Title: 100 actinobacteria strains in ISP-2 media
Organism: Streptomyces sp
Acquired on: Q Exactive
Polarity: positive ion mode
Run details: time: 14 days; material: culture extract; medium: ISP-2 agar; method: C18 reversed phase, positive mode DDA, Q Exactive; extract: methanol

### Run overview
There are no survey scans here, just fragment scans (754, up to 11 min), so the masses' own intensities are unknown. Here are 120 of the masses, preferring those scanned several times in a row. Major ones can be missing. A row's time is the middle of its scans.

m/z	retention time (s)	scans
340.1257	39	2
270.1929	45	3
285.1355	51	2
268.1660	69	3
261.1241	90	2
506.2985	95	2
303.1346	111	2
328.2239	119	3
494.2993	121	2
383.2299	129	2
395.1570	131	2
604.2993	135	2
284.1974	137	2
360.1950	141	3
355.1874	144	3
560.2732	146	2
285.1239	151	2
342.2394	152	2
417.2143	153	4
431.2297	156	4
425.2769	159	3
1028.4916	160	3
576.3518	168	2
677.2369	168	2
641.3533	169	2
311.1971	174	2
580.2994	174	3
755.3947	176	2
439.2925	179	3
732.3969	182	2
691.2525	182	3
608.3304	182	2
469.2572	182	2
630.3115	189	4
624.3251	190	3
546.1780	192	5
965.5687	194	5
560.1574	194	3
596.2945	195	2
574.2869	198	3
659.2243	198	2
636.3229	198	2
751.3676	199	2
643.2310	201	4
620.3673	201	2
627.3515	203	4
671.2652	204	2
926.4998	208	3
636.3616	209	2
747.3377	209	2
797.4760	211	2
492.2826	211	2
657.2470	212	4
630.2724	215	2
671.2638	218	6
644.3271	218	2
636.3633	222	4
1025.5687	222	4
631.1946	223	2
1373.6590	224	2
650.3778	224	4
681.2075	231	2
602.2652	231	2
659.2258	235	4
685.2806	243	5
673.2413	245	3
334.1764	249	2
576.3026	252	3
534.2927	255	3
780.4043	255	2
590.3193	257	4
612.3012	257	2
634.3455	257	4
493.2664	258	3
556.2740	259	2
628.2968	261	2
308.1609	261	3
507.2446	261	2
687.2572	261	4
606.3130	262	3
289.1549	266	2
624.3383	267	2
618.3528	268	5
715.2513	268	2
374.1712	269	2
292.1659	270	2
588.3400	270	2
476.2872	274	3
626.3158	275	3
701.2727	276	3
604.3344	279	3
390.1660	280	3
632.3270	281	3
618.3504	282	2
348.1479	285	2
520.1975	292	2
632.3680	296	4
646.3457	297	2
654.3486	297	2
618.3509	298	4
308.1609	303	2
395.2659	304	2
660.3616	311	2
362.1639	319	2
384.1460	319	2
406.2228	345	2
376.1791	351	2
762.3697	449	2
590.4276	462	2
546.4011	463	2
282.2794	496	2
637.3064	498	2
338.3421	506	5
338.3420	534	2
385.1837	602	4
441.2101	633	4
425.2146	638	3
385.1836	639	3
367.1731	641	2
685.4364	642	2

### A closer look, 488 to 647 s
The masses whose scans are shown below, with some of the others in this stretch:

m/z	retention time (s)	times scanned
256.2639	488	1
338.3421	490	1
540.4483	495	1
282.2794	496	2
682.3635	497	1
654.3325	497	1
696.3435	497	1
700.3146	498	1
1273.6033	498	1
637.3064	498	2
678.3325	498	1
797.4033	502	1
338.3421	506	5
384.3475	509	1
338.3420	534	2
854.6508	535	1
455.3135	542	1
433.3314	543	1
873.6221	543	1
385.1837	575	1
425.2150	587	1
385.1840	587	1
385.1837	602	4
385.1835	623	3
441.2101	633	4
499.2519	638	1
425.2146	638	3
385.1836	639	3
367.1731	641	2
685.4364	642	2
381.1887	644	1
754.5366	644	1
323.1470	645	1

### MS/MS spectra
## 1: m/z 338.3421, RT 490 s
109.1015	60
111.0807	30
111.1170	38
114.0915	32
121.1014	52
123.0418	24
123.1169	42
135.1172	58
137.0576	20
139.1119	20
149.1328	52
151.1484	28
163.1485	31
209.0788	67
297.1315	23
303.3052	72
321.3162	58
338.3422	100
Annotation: Tentatively the lipid FA 22:1 amide (C22H43NO, [M+H]+).
Peak assignments: m/z 109.1015 C8H13+ | m/z 111.0807 C7H11O+ | m/z 111.1170 C8H15+ | m/z 114.0915 C6H12NO+ | m/z 121.1014 C9H13+ | m/z 123.1169 C9H15+ | m/z 135.1172 C10H15+ | m/z 139.1119 C9H15O+ loss of C13H29N | m/z 149.1328 C11H17+ | m/z 151.1484 C11H19+ loss of C11H25NO | m/z 163.1485 C12H19+ | m/z 303.3052 C22H39+ loss of H2O + NH3 | m/z 321.3162 C22H41O+ loss of NH3 | m/z 338.3422 C22H44NO+ (precursor)

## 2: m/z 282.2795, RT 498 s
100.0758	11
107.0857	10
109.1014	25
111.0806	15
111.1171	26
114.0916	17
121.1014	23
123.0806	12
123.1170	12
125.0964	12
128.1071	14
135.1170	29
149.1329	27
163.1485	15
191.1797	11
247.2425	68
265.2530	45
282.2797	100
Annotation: Tentatively the lipid FA 18:1 amide (C18H35NO, [M+H]+).
Peak assignments: m/z 100.0758 C5H10NO+ loss of C13H26 | m/z 107.0857 C8H11+ | m/z 109.1014 C8H13+ loss of C10H23NO | m/z 111.0806 C7H11O+ loss of C11H25N | m/z 111.1171 C8H15+ loss of C10H21NO | m/z 114.0916 C6H12NO+ loss of C12H24 | m/z 121.1014 C9H13+ | m/z 123.0806 C8H11O+ | m/z 123.1170 C9H15+ loss of C9H21NO | m/z 125.0964 C8H13O+ loss of C10H23N | m/z 128.1071 C7H14NO+ loss of C11H22 | m/z 135.1170 C10H15+ | m/z 149.1329 C11H17+ | m/z 247.2425 C18H31+ loss of H2O + NH3 | m/z 265.2530 C18H33O+ loss of NH3 | m/z 282.2797 C18H36NO+ (precursor)

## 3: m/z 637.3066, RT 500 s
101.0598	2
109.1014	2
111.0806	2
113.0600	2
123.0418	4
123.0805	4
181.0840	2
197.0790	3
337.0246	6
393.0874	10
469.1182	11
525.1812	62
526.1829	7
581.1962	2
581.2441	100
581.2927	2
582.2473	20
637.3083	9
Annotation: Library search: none. Ranked ion formulas (unconfirmed): C27H50NaO15+, score 0.13. Neutral losses: C4H8 to 581.2441.

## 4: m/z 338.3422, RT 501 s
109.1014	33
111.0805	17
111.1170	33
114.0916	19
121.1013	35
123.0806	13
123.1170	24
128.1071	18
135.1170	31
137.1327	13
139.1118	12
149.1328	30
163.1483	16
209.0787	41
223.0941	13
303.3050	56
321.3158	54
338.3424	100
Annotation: Tentatively the lipid FA 22:1 amide (C22H43NO, [M+H]+).
Peak assignments: m/z 109.1014 C8H13+ | m/z 111.0805 C7H11O+ | m/z 111.1170 C8H15+ | m/z 114.0916 C6H12NO+ | m/z 121.1013 C9H13+ | m/z 123.0806 C8H11O+ | m/z 123.1170 C9H15+ | m/z 128.1071 C7H14NO+ | m/z 135.1170 C10H15+ | m/z 137.1327 C10H17+ | m/z 139.1118 C9H15O+ loss of C13H29N | m/z 149.1328 C11H17+ | m/z 163.1483 C12H19+ | m/z 303.3050 C22H39+ loss of H2O + NH3 | m/z 321.3158 C22H41O+ loss of NH3 | m/z 338.3424 C22H44NO+ (precursor)

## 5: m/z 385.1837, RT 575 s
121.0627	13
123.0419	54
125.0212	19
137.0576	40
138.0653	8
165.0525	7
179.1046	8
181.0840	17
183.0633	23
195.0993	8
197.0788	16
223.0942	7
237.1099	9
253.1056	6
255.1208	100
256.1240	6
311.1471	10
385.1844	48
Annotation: Ion formula probably C17H30NaO8+.
Peak assignments: m/z 121.0627 C6H10NaO+ | m/z 123.0419 C5H8NaO2+ | m/z 125.0212 C4H6NaO3+ | m/z 137.0576 C6H10NaO2+ | m/z 165.0525 C7H10NaO3+ | m/z 179.1046 C9H16NaO2+ | m/z 181.0840 C8H14NaO3+ | m/z 183.0633 C7H12NaO4+ | m/z 195.0993 C9H16NaO3+ loss of C8H14O5 | m/z 197.0788 C8H14NaO4+ loss of C9H16O4 | m/z 223.0942 C10H16NaO4+ loss of C7H14O4 | m/z 237.1099 C11H18NaO4+ loss of C6H12O4 | m/z 253.1056 C11H18NaO5+ loss of C6H12O3 | m/z 255.1208 C11H20NaO5+ loss of C6H10O3 | m/z 311.1471 C14H24NaO6+ loss of C3H6O2 | m/z 385.1844 C17H30NaO8+ (precursor)

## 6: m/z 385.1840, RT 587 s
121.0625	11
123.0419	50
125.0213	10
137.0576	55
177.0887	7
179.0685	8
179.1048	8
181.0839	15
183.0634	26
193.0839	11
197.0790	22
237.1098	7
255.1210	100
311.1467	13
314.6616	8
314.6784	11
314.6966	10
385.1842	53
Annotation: Ion formula probably C17H30NaO8+.
Peak assignments: m/z 121.0625 C6H10NaO+ | m/z 123.0419 C5H8NaO2+ | m/z 125.0213 C4H6NaO3+ | m/z 137.0576 C6H10NaO2+ | m/z 177.0887 C9H14NaO2+ | m/z 179.0685 C8H12NaO3+ | m/z 179.1048 C9H16NaO2+ | m/z 181.0839 C8H14NaO3+ | m/z 183.0634 C7H12NaO4+ | m/z 193.0839 C9H14NaO3+ loss of C8H16O5 | m/z 197.0790 C8H14NaO4+ loss of C9H16O4 | m/z 237.1098 C11H18NaO4+ loss of C6H12O4 | m/z 255.1210 C11H20NaO5+ loss of C6H10O3 | m/z 311.1467 C14H24NaO6+ loss of C3H6O2 | m/z 385.1842 C17H30NaO8+ (precursor)

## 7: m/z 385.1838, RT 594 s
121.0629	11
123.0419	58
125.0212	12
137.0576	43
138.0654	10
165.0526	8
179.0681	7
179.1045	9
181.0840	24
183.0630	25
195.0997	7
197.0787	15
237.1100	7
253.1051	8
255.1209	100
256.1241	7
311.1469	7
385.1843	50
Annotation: Ion formula probably C17H30NaO8+.
Peak assignments: m/z 121.0629 C6H10NaO+ | m/z 123.0419 C5H8NaO2+ | m/z 125.0212 C4H6NaO3+ | m/z 137.0576 C6H10NaO2+ | m/z 165.0526 C7H10NaO3+ | m/z 179.0681 C8H12NaO3+ | m/z 179.1045 C9H16NaO2+ | m/z 181.0840 C8H14NaO3+ | m/z 183.0630 C7H12NaO4+ | m/z 195.0997 C9H16NaO3+ loss of C8H14O5 | m/z 197.0787 C8H14NaO4+ loss of C9H16O4 | m/z 237.1100 C11H18NaO4+ loss of C6H12O4 | m/z 253.1051 C11H18NaO5+ loss of C6H12O3 | m/z 255.1209 C11H20NaO5+ loss of C6H10O3 | m/z 311.1469 C14H24NaO6+ loss of C3H6O2 | m/z 385.1843 C17H30NaO8+ (precursor)

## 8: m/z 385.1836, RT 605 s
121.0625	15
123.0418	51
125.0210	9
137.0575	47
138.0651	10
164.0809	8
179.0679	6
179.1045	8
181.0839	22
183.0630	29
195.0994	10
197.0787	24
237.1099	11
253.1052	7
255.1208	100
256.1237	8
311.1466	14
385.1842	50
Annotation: Ion formula probably C17H30NaO8+.
Peak assignments: m/z 121.0625 C6H10NaO+ | m/z 123.0418 C5H8NaO2+ | m/z 125.0210 C4H6NaO3+ | m/z 137.0575 C6H10NaO2+ | m/z 179.0679 C8H12NaO3+ | m/z 179.1045 C9H16NaO2+ | m/z 181.0839 C8H14NaO3+ | m/z 183.0630 C7H12NaO4+ | m/z 195.0994 C9H16NaO3+ loss of C8H14O5 | m/z 197.0787 C8H14NaO4+ loss of C9H16O4 | m/z 237.1099 C11H18NaO4+ loss of C6H12O4 | m/z 253.1052 C11H18NaO5+ loss of C6H12O3 | m/z 255.1208 C11H20NaO5+ loss of C6H10O3 | m/z 311.1466 C14H24NaO6+ loss of C3H6O2 | m/z 385.1842 C17H30NaO8+ (precursor)

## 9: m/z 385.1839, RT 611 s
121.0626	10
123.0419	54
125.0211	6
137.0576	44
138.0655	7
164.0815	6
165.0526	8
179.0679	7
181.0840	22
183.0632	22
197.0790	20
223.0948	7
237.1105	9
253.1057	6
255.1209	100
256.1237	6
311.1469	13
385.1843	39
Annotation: Ion formula probably C17H30NaO8+.
Peak assignments: m/z 121.0626 C6H10NaO+ | m/z 123.0419 C5H8NaO2+ | m/z 125.0211 C4H6NaO3+ | m/z 137.0576 C6H10NaO2+ | m/z 165.0526 C7H10NaO3+ | m/z 179.0679 C8H12NaO3+ | m/z 181.0840 C8H14NaO3+ | m/z 183.0632 C7H12NaO4+ | m/z 197.0790 C8H14NaO4+ loss of C9H16O4 | m/z 223.0948 C10H16NaO4+ loss of C7H14O4 | m/z 237.1105 C11H18NaO4+ loss of C6H12O4 | m/z 253.1057 C11H18NaO5+ loss of C6H12O3 | m/z 255.1209 C11H20NaO5+ loss of C6H10O3 | m/z 311.1469 C14H24NaO6+ loss of C3H6O2 | m/z 385.1843 C17H30NaO8+ (precursor)

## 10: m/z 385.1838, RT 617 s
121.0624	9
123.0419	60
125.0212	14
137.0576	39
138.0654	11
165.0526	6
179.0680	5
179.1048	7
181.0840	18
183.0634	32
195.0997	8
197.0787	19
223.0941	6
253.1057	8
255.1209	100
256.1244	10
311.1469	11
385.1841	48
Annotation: Ion formula probably C17H30NaO8+.
Peak assignments: m/z 121.0624 C6H10NaO+ | m/z 123.0419 C5H8NaO2+ | m/z 125.0212 C4H6NaO3+ | m/z 137.0576 C6H10NaO2+ | m/z 165.0526 C7H10NaO3+ | m/z 179.0680 C8H12NaO3+ | m/z 179.1048 C9H16NaO2+ | m/z 181.0840 C8H14NaO3+ | m/z 183.0634 C7H12NaO4+ | m/z 195.0997 C9H16NaO3+ loss of C8H14O5 | m/z 197.0787 C8H14NaO4+ loss of C9H16O4 | m/z 223.0941 C10H16NaO4+ loss of C7H14O4 | m/z 253.1057 C11H18NaO5+ loss of C6H12O3 | m/z 255.1209 C11H20NaO5+ loss of C6H10O3 | m/z 311.1469 C14H24NaO6+ loss of C3H6O2 | m/z 385.1841 C17H30NaO8+ (precursor)

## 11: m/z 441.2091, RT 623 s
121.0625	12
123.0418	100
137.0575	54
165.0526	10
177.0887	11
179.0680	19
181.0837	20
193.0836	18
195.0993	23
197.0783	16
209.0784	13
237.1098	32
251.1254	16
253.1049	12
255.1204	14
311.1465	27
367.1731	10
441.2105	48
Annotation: Ion C20H34NaO9+, likely [M+Na]+ of C20H34O9; structure open.
Peak assignments: m/z 121.0625 C6H10NaO+ | m/z 123.0418 C5H8NaO2+ | m/z 137.0575 C6H10NaO2+ | m/z 165.0526 C7H10NaO3+ | m/z 177.0887 C9H14NaO2+ | m/z 179.0680 C8H12NaO3+ | m/z 181.0837 C8H14NaO3+ | m/z 193.0836 C9H14NaO3+ | m/z 195.0993 C9H16NaO3+ | m/z 197.0783 C8H14NaO4+ | m/z 209.0784 C9H14NaO4+ | m/z 237.1098 C11H18NaO4+ | m/z 251.1254 C12H20NaO4+ loss of C8H14O5 | m/z 253.1049 C11H18NaO5+ loss of C9H16O4 | m/z 255.1204 C11H20NaO5+ loss of C9H14O4 | m/z 311.1465 C14H24NaO6+ loss of C6H10O3 | m/z 441.2105 C20H34NaO9+ (precursor)

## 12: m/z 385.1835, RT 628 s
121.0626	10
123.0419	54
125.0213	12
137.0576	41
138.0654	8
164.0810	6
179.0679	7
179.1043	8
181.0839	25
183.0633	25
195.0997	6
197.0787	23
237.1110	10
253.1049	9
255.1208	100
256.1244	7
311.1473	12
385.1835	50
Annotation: Ion formula probably C17H30NaO8+.
Peak assignments: m/z 121.0626 C6H10NaO+ | m/z 123.0419 C5H8NaO2+ | m/z 125.0213 C4H6NaO3+ | m/z 137.0576 C6H10NaO2+ | m/z 179.0679 C8H12NaO3+ | m/z 179.1043 C9H16NaO2+ | m/z 181.0839 C8H14NaO3+ | m/z 183.0633 C7H12NaO4+ | m/z 195.0997 C9H16NaO3+ loss of C8H14O5 | m/z 197.0787 C8H14NaO4+ loss of C9H16O4 | m/z 237.1110 C11H18NaO4+ loss of C6H12O4 | m/z 253.1049 C11H18NaO5+ loss of C6H12O3 | m/z 255.1208 C11H20NaO5+ loss of C6H10O3 | m/z 385.1835 C17H30NaO8+ (precursor)

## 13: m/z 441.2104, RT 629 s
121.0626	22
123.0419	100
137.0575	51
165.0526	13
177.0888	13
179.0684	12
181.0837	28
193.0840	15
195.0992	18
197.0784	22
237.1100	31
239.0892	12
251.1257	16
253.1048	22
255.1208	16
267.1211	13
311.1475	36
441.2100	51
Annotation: Ion C20H34NaO9+, likely [M+Na]+ of C20H34O9; structure open.
Peak assignments: m/z 121.0626 C6H10NaO+ | m/z 123.0419 C5H8NaO2+ | m/z 137.0575 C6H10NaO2+ | m/z 165.0526 C7H10NaO3+ | m/z 177.0888 C9H14NaO2+ | m/z 179.0684 C8H12NaO3+ | m/z 181.0837 C8H14NaO3+ | m/z 193.0840 C9H14NaO3+ | m/z 195.0992 C9H16NaO3+ | m/z 197.0784 C8H14NaO4+ | m/z 237.1100 C11H18NaO4+ | m/z 239.0892 C10H16NaO5+ | m/z 251.1257 C12H20NaO4+ loss of C8H14O5 | m/z 253.1048 C11H18NaO5+ loss of C9H16O4 | m/z 255.1208 C11H20NaO5+ loss of C9H14O4 | m/z 267.1211 C12H20NaO5+ loss of C8H14O4 | m/z 441.2100 C20H34NaO9+ (precursor)

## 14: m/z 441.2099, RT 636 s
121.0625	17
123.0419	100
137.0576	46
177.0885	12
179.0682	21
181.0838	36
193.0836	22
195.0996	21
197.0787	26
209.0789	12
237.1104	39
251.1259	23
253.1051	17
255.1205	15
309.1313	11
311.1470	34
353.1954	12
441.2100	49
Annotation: Ion C20H34NaO9+, likely [M+Na]+ of C20H34O9; structure open.
Peak assignments: m/z 121.0625 C6H10NaO+ | m/z 123.0419 C5H8NaO2+ | m/z 137.0576 C6H10NaO2+ | m/z 177.0885 C9H14NaO2+ | m/z 179.0682 C8H12NaO3+ | m/z 181.0838 C8H14NaO3+ | m/z 193.0836 C9H14NaO3+ | m/z 195.0996 C9H16NaO3+ | m/z 197.0787 C8H14NaO4+ | m/z 209.0789 C9H14NaO4+ | m/z 237.1104 C11H18NaO4+ | m/z 251.1259 C12H20NaO4+ loss of C8H14O5 | m/z 253.1051 C11H18NaO5+ loss of C9H16O4 | m/z 255.1205 C11H20NaO5+ loss of C9H14O4 | m/z 309.1313 C14H22NaO6+ loss of C6H12O3 | m/z 311.1470 C14H24NaO6+ loss of C6H10O3 | m/z 441.2100 C20H34NaO9+ (precursor)

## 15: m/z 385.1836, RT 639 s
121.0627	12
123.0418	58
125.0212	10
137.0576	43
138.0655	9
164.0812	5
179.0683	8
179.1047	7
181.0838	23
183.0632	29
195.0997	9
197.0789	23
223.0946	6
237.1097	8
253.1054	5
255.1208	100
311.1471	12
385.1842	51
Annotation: Ion formula probably C17H30NaO8+.
Peak assignments: m/z 121.0627 C6H10NaO+ | m/z 123.0418 C5H8NaO2+ | m/z 125.0212 C4H6NaO3+ | m/z 137.0576 C6H10NaO2+ | m/z 179.0683 C8H12NaO3+ | m/z 179.1047 C9H16NaO2+ | m/z 181.0838 C8H14NaO3+ | m/z 183.0632 C7H12NaO4+ | m/z 195.0997 C9H16NaO3+ loss of C8H14O5 | m/z 197.0789 C8H14NaO4+ loss of C9H16O4 | m/z 223.0946 C10H16NaO4+ loss of C7H14O4 | m/z 237.1097 C11H18NaO4+ loss of C6H12O4 | m/z 253.1054 C11H18NaO5+ loss of C6H12O3 | m/z 255.1208 C11H20NaO5+ loss of C6H10O3 | m/z 311.1471 C14H24NaO6+ loss of C3H6O2 | m/z 385.1842 C17H30NaO8+ (precursor)

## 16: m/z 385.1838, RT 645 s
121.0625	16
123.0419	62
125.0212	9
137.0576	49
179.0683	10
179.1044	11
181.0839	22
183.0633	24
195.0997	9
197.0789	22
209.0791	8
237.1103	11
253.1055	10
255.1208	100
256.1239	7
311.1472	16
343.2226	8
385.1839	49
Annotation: Ion formula probably C17H30NaO8+.
Peak assignments: m/z 121.0625 C6H10NaO+ | m/z 123.0419 C5H8NaO2+ | m/z 125.0212 C4H6NaO3+ | m/z 137.0576 C6H10NaO2+ | m/z 179.0683 C8H12NaO3+ | m/z 179.1044 C9H16NaO2+ | m/z 181.0839 C8H14NaO3+ | m/z 183.0633 C7H12NaO4+ | m/z 195.0997 C9H16NaO3+ loss of C8H14O5 | m/z 197.0789 C8H14NaO4+ loss of C9H16O4 | m/z 209.0791 C9H14NaO4+ loss of C8H16O4 | m/z 237.1103 C11H18NaO4+ loss of C6H12O4 | m/z 253.1055 C11H18NaO5+ loss of C6H12O3 | m/z 255.1208 C11H20NaO5+ loss of C6H10O3 | m/z 311.1472 C14H24NaO6+ loss of C3H6O2 | m/z 385.1839 C17H30NaO8+ (precursor)

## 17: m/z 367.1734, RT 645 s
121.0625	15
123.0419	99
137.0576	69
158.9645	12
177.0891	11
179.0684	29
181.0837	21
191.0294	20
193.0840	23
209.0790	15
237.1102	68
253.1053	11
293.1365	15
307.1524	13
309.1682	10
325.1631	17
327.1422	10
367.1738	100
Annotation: Ion C17H28NaO7+, likely [M+Na]+ of C17H28O7; structure open.
Peak assignments: m/z 121.0625 C6H10NaO+ | m/z 123.0419 C5H8NaO2+ | m/z 137.0576 C6H10NaO2+ | m/z 177.0891 C9H14NaO2+ loss of C8H14O5 | m/z 179.0684 C8H12NaO3+ loss of C9H16O4 | m/z 181.0837 C8H14NaO3+ loss of C9H14O4 | m/z 193.0840 C9H14NaO3+ loss of C8H14O4 | m/z 209.0790 C9H14NaO4+ loss of C8H14O3 | m/z 237.1102 C11H18NaO4+ loss of C6H10O3 | m/z 253.1053 C11H18NaO5+ loss of C6H10O2 | m/z 293.1365 C14H22NaO5+ loss of C3H6O2 | m/z 307.1524 C15H24NaO5+ loss of C2H4O2 | m/z 325.1631 C15H26NaO6+ loss of C2H2O | m/z 367.1738 C17H28NaO7+ (precursor)

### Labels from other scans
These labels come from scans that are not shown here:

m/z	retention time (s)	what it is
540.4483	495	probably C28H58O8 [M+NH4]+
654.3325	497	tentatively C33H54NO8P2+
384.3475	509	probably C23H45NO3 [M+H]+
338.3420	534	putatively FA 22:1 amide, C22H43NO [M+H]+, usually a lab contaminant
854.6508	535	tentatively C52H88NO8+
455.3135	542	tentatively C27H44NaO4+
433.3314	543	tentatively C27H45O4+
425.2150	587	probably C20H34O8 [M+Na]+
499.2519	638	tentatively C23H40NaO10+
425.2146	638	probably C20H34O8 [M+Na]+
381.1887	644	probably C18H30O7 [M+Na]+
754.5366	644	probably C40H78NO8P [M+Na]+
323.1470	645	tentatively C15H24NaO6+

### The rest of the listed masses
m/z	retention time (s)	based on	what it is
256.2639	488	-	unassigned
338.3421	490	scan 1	tentatively FA 22:1 amide, C22H43NO [M+H]+, usually a lab contaminant
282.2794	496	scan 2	tentatively FA 18:1 amide, C18H35NO [M+H]+, usually a lab contaminant
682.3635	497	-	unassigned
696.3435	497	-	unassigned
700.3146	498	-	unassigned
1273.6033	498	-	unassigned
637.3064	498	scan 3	unassigned
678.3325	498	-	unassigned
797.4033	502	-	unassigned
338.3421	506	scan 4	tentatively FA 22:1 amide, C22H43NO [M+H]+, usually a lab contaminant
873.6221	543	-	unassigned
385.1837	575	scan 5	tentatively C17H30NaO8+
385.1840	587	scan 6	tentatively C17H30NaO8+
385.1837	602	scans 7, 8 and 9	tentatively C17H30NaO8+
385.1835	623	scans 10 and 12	tentatively C17H30NaO8+
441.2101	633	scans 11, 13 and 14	probably C20H34O9 [M+Na]+
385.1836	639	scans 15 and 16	tentatively C17H30NaO8+
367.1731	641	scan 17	probably C17H28O7 [M+Na]+
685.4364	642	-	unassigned